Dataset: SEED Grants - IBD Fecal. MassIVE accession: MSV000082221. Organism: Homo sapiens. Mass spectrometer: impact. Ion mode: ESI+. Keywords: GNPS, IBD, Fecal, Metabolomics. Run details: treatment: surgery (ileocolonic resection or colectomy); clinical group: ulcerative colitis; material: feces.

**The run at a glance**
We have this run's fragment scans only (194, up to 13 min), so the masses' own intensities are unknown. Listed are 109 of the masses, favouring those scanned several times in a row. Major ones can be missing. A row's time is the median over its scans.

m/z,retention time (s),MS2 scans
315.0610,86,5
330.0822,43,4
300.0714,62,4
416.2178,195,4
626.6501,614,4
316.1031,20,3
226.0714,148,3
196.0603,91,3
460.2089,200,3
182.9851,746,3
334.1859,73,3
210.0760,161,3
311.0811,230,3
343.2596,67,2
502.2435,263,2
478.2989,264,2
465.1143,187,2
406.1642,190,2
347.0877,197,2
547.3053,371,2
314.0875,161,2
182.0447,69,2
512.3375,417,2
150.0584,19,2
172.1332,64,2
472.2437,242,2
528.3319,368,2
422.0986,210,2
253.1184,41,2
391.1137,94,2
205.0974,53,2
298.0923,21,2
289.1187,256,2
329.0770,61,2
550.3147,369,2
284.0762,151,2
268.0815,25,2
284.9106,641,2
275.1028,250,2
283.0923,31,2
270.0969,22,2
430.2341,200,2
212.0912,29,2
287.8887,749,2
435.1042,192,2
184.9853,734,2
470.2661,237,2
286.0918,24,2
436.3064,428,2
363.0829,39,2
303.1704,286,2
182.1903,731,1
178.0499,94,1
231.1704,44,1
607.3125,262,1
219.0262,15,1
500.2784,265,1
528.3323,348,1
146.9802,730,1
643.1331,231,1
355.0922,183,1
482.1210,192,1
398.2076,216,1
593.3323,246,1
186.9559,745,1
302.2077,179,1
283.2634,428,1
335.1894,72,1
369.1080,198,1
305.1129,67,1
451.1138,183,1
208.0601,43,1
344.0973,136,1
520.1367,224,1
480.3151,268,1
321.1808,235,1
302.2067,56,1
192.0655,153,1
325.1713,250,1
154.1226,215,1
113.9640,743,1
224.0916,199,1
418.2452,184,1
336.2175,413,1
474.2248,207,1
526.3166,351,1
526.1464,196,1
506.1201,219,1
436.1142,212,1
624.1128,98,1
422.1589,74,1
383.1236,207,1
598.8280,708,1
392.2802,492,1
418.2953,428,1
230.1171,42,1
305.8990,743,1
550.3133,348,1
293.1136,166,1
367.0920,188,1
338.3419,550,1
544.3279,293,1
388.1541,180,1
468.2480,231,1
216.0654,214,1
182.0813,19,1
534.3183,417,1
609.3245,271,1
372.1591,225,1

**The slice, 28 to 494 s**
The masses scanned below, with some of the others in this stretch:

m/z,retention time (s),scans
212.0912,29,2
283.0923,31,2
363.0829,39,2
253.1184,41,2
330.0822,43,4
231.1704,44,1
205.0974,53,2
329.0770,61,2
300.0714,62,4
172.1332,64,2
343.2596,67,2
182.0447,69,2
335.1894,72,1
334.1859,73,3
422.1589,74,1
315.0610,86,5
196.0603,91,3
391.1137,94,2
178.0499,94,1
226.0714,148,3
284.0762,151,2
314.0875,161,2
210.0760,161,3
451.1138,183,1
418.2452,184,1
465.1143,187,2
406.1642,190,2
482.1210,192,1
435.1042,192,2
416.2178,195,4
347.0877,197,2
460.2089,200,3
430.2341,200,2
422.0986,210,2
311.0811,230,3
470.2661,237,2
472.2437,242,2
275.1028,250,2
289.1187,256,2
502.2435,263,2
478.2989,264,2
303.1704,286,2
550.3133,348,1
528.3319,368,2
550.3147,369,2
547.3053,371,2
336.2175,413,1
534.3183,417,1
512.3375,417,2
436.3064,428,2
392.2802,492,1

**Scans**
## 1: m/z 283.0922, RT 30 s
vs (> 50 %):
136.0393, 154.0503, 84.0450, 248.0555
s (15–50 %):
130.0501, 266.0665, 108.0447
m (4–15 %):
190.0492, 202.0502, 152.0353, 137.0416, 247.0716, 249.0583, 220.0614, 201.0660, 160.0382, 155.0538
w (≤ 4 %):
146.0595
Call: Mass differences fit NH3 to 266.0665, H2O + NH3 to 248.0555, C5H7NO3 to 154.0503. Tentatively NC(CCC(=O)Nc1ccc(O)c(C(=O)O)c1)C(=O)O (C12H14N2O6, [M+H]+). (p = 0.56). Likely class: Carboxylic acids and derivatives.
Candidates for C12H14N2O6 [M+H]+, with the chance of each: NC(CCC(=O)Nc1ccc(O)c(C(=O)O)c1)C(=O)O (0.56) | Nc1ccc(O)c(C(=O)O)c1C(=O)CCC(N)C(=O)O (0.04) | other (0.40)

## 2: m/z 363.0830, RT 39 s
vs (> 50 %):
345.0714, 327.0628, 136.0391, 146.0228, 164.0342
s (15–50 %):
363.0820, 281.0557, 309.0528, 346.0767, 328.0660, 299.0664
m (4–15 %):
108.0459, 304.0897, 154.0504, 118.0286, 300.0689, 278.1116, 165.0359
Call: Mass differences fit H2O to 345.0714, 2 H2O to 327.0628, 3 H2O to 309.0528, CH2O2 + H2O to 299.0664. Fragments: 345.0714 C16H13N2O7+, 327.0628 C16H11N2O6+, 164.0342 C8H6NO3+, 136.0391 C7H6NO2+. Ion formula probably C16H15N2O8+. (p = 0.64)

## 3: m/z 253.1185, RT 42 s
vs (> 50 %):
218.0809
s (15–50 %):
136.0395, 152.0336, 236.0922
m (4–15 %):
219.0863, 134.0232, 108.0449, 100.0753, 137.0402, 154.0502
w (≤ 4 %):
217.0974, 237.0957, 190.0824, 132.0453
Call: Mass differences fit NH3 to 236.0922, H2O + NH3 to 218.0809. Peaks explained: 218.0809 C12H12NO3+, 136.0395 C7H6NO2+. Tentatively 5-(5-aminopentanoylamino)-2-hydroxybenzoic acid, NCCCCC(=O)Nc1ccc(O)c(C(=O)O)c1 (C12H16N2O4, [M+H]+). (p = 0.51). Likely class: Benzene and substituted derivatives.
Candidates for C12H16N2O4 [M+H]+, with the chance of each: 5-(5-aminopentanoylamino)-2-hydroxybenzoic acid, NCCCCC(=O)Nc1ccc(O)c(C(=O)O)c1 (0.51) | 5-(4-aminopentanoylamino)-2-hydroxybenzoic acid, CC(N)CCC(=O)Nc1ccc(O)c(C(=O)O)c1 (0.04) | other (0.45)

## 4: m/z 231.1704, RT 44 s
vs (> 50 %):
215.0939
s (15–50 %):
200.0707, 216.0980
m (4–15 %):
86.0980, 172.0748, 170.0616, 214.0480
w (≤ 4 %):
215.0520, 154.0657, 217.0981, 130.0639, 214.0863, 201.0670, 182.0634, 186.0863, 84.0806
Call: Ion formula C11H23N2O3+; adduct and structure open. This scan alone may not settle the call. Some main peaks are unassigned, so the spectrum may be mixed.

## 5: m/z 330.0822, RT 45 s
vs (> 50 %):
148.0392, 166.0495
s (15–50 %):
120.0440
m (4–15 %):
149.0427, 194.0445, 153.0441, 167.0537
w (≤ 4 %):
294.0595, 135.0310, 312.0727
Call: Assigned ions: 166.0495 C8H8NO3+, 148.0392 C8H6NO2+. Likely formula C13H15NO9 ([M+H]+, ion C13H16NO9+). (p = 0.82)

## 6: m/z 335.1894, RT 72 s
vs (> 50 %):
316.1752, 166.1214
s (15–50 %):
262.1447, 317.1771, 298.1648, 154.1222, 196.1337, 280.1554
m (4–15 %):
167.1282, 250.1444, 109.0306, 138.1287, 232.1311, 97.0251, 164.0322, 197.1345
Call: Likely formula C15H27NO7 ([M+H]+, ion C15H28NO7+). What was isolated is the M+1 isotope of that ion. (p = 0.85)

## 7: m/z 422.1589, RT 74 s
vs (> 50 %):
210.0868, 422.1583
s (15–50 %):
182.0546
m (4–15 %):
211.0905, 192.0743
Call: Fragment formulas: 210.0868 C9H12N3O3+, 182.0546 C7H8N3O3+. Tentatively O=c1n(CCCN2CCN(c3ccc(O)c(Cl)c3)CC2)nc2n1C=CC(O)C2O (C19H24ClN5O4, [M+H]+). (p = 0.50).
Candidates for C19H24ClN5O4 [M+H]+, with the chance of each: O=c1n(CCCN2CCN(c3ccc(O)c(Cl)c3)CC2)nc2n1C=CC(O)C2O (0.50) | other (0.50)

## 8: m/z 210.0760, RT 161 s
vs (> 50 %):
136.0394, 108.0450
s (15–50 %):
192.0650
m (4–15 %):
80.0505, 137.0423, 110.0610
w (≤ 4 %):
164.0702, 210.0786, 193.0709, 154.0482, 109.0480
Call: Mass differences fit H2O to 192.0650. Peaks explained: 192.0650 C10H10NO3+, 136.0394 C7H6NO2+, 108.0450 C6H6NO+, 80.0505 C5H6N+. Likely 2-hydroxy-5-(propanoylamino)benzoic acid, CCC(=O)Nc1ccc(O)c(C(=O)O)c1 (C10H11NO4, [M+H]+). (p = 0.79).
Candidates for C10H11NO4 [M+H]+, with the chance of each: 2-hydroxy-5-(propanoylamino)benzoic acid, CCC(=O)Nc1ccc(O)c(C(=O)O)c1 (0.79) | other (0.21)

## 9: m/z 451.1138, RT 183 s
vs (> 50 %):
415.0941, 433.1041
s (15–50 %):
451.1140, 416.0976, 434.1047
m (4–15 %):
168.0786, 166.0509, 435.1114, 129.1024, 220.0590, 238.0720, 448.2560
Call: Mass differences fit H2O to 433.1041, 2 H2O to 415.0941. Ranked ion formulas (unconfirmed): C23H19N2O8+, score 0.37.

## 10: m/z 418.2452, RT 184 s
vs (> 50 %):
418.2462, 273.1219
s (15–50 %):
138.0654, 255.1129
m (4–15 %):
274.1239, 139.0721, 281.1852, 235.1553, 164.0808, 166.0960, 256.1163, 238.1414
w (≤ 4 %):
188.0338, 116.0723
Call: Fragments: 255.1129 C15H15N2O2+, 138.0654 C6H8N3O+. Tentatively O=C1CC2(CCCC2)C(O)C(=O)N1CCCCN1CCN(c2ncc(O)cn2)CC1 (C21H31N5O4, [M+H]+). (p = 0.57).
Candidates for C21H31N5O4 [M+H]+, with the chance of each: O=C1CC2(CCCC2)C(O)C(=O)N1CCCCN1CCN(c2ncc(O)cn2)CC1 (0.57) | other (0.43)

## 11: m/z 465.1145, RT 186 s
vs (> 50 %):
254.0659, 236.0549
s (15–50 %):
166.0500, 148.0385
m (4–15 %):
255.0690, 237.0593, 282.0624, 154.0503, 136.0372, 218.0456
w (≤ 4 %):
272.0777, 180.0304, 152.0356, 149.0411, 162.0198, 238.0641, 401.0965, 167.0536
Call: Ranked ion formulas (unconfirmed): C20H21N2O11+, score 0.63; C21H25N2O6S2+, score 0.28. The first would be C20H20N2O11 as [M+H]+.

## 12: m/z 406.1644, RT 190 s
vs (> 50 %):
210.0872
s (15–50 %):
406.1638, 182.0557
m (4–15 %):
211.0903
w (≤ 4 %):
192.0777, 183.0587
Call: Assigned product ions: 210.0872 C9H12N3O3+, 182.0557 C7H8N3O3+. Ion formula probably C19H25ClN5O3+. (p = 0.57)

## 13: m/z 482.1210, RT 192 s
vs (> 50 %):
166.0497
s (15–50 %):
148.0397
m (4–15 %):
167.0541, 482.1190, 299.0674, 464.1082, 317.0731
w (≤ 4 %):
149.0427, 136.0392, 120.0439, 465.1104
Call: Ranked ion formulas (unconfirmed): C21H25NO10P+, score 0.82. The first would be C21H24NO10P as [M+H]+. If C21H25NO10P+: assigned ions: 299.0674 C13H16O6P+, 166.0497 C8H8NO3+, 148.0397 C8H6NO2+.

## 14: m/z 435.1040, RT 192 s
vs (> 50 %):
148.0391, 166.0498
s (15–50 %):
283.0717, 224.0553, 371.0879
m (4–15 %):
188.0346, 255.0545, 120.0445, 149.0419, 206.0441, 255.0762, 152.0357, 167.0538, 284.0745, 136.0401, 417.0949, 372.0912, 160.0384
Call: Mass differences fit CH2O2 + H2O to 371.0879. Assigned ions: 166.0498 C8H8NO3+, 148.0391 C8H6NO2+. Likely formula C19H18N2O10 ([M+H]+, ion C19H19N2O10+). (p = 0.73)

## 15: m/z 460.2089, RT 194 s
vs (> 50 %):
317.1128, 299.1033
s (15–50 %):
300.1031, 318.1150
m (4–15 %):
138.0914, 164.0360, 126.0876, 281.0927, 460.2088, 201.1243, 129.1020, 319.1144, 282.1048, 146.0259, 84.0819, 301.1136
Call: Assigned product ions: 317.1128 C16H17N2O5+, 300.1031 C20H14NO2+, 299.1033 C16H15N2O4+, 138.0914 C8H12NO+. Ion formula probably C23H30N3O7+. (p = 0.73)

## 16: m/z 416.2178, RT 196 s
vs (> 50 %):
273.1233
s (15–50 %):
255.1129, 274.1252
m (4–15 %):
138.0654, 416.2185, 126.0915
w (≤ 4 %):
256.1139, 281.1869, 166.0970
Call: Fragments: 273.1233 C15H17N2O3+, 255.1129 C15H15N2O2+, 138.0654 C6H8N3O+. Ion formula probably C22H30N3O5+. (p = 0.62)

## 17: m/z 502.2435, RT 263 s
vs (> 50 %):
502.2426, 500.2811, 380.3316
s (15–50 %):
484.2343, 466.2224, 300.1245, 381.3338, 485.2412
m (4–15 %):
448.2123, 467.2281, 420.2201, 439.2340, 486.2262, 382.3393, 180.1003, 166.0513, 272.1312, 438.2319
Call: Mass differences fit H2O to 484.2343, 2 H2O to 466.2224, 3 H2O to 448.2123.

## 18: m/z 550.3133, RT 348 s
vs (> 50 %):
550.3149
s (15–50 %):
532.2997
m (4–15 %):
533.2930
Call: Mass differences fit H2O to 532.2997. Likely formula C31H45NO6 ([M+Na]+, ion C31H45NNaO6+). (p = 0.91). Likely class: Steroids and steroid derivatives. This scan alone may not settle the call.
Candidates for C31H45NO6 [M+Na]+, with the chance of each: CC(CCC(=O)Nc1ccc(O)c(C(=O)O)c1)C1CCC2C3CCC4CC(O)CCC4(C)C3CC(O)C12C (in silico) (0.13) | CC(CCC(=O)Nc1ccc(O)c(C(=O)O)c1)C1CCC2C3C(O)CC4CC(O)CCC4(C)C3CCC12C (0.04) | other (0.83)

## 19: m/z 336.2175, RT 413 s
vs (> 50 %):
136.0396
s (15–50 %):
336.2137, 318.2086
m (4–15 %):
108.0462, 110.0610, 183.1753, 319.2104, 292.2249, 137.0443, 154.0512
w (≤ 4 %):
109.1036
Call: Mass differences fit H2O to 318.2086. Peaks explained: 318.2086 C19H28NO3+, 183.1753 C12H23O+, 136.0396 C7H6NO2+, 110.0610 C6H8NO+. [M+H]+ of C19H29NO4; a weak lead is 5-(dodecanoylamino)-2-hydroxybenzoic acid, CCCCCCCCCCCC(=O)Nc1ccc(O)c(C(=O)O)c1 or something close to it. (p = 0.64)

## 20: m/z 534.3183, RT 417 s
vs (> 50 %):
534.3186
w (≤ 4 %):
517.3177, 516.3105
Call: Mass differences fit H2O to 516.3105. Likely formula C31H45NO5 ([M+Na]+, ion C31H45NNaO5+). (p = 0.91) Likely class: Steroids and steroid derivatives. This ion alone may not settle the call.

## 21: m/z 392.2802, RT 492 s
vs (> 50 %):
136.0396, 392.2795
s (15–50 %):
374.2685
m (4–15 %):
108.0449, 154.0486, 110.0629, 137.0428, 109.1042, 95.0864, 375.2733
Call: Mass differences fit H2O to 374.2685. [M+H]+ of C23H37NO4; probably 5-(hexadecanoylamino)-2-hydroxybenzoic acid, CCCCCCCCCCCCCCCC(=O)Nc1ccc(O)c(C(=O)O)c1 or a near isomer. (p = 0.75) Likely class: Benzene and substituted derivatives.

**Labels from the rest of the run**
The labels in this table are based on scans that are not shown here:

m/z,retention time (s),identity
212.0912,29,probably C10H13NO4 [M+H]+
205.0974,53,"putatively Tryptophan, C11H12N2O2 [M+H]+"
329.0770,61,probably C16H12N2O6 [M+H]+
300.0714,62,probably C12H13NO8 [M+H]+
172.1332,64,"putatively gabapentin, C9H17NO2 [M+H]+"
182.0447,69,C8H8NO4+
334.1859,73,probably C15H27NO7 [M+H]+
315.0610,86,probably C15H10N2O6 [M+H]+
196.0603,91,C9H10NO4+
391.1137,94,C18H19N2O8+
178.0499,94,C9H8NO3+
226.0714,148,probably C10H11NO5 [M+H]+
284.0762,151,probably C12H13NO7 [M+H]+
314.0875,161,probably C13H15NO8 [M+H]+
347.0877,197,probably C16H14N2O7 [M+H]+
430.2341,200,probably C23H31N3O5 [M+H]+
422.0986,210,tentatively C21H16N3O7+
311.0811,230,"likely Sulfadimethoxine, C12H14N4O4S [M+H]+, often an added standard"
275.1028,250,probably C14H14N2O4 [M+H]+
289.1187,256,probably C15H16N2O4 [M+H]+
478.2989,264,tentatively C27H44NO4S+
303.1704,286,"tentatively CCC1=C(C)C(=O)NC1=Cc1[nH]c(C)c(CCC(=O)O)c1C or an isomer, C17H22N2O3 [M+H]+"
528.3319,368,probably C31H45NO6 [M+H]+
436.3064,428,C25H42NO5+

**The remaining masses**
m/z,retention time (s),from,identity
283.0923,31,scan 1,"tentatively NC(CCC(=O)Nc1ccc(O)c(C(=O)O)c1)C(=O)O, C12H14N2O6 [M+H]+"
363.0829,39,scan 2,tentatively C16H15N2O8+
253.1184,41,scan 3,"tentatively 5-(5-aminopentanoylamino)-2-hydroxybenzoic acid, C12H16N2O4 [M+H]+"
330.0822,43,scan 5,probably C13H15NO9 [M+H]+
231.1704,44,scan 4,probably C11H23N2O3+ (the spectrum may be mixed)
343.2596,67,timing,probably [2M+H]+ of the molecule that gives 172.1332 (putatively gabapentin)
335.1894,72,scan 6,perhaps an isotope peak of C15H28NO7+
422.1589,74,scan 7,"tentatively O=c1n(CCCN2CCN(c3ccc(O)c(Cl)c3)CC2)nc2n1C=CC(O)C2O, C19H24ClN5O4 [M+H]+"
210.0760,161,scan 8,"likely 2-hydroxy-5-(propanoylamino)benzoic acid, C10H11NO4 [M+H]+"
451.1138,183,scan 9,not assigned
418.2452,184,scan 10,"tentatively O=C1CC2(CCCC2)C(O)C(=O)N1CCCCN1CCN(c2ncc(O)cn2)CC1, C21H31N5O4 [M+H]+"
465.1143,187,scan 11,not assigned
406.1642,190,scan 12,tentatively C19H25ClN5O3+
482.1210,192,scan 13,not assigned
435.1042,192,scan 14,probably C19H18N2O10 [M+H]+
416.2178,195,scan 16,tentatively C22H30N3O5+
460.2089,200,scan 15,tentatively C23H30N3O7+
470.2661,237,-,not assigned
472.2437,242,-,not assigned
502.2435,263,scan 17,not assigned
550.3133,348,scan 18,probably C31H45NO6 [M+Na]+
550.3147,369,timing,probably [M+Na]+ of the molecule that gives 528.3319 (C31H45NO6)
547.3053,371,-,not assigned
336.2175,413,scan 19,"tentatively 5-(dodecanoylamino)-2-hydroxybenzoic acid or an isomer, C19H29NO4 [M+H]+"
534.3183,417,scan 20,probably C31H45NO5 [M+Na]+
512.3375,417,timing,probably [M+H]+ of the molecule that gives 534.3183 (C31H45NO5)
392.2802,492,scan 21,"likely 5-(hexadecanoylamino)-2-hydroxybenzoic acid or an isomer, C23H37NO4 [M+H]+"

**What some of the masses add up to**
- At 64 s, 2 masses probably come from one molecule, putatively gabapentin (C9H17NO2): 172.1332 [M+H]+ and 343.2596 [2M+H]+.
- At 368 s, 2 masses probably come from one molecule, C31H45NO6: 528.3319 [M+H]+ and 550.3147 [M+Na]+.
- At 417 s, 2 masses probably come from one molecule, C31H45NO5: 534.3183 [M+Na]+ and 512.3375 [M+H]+.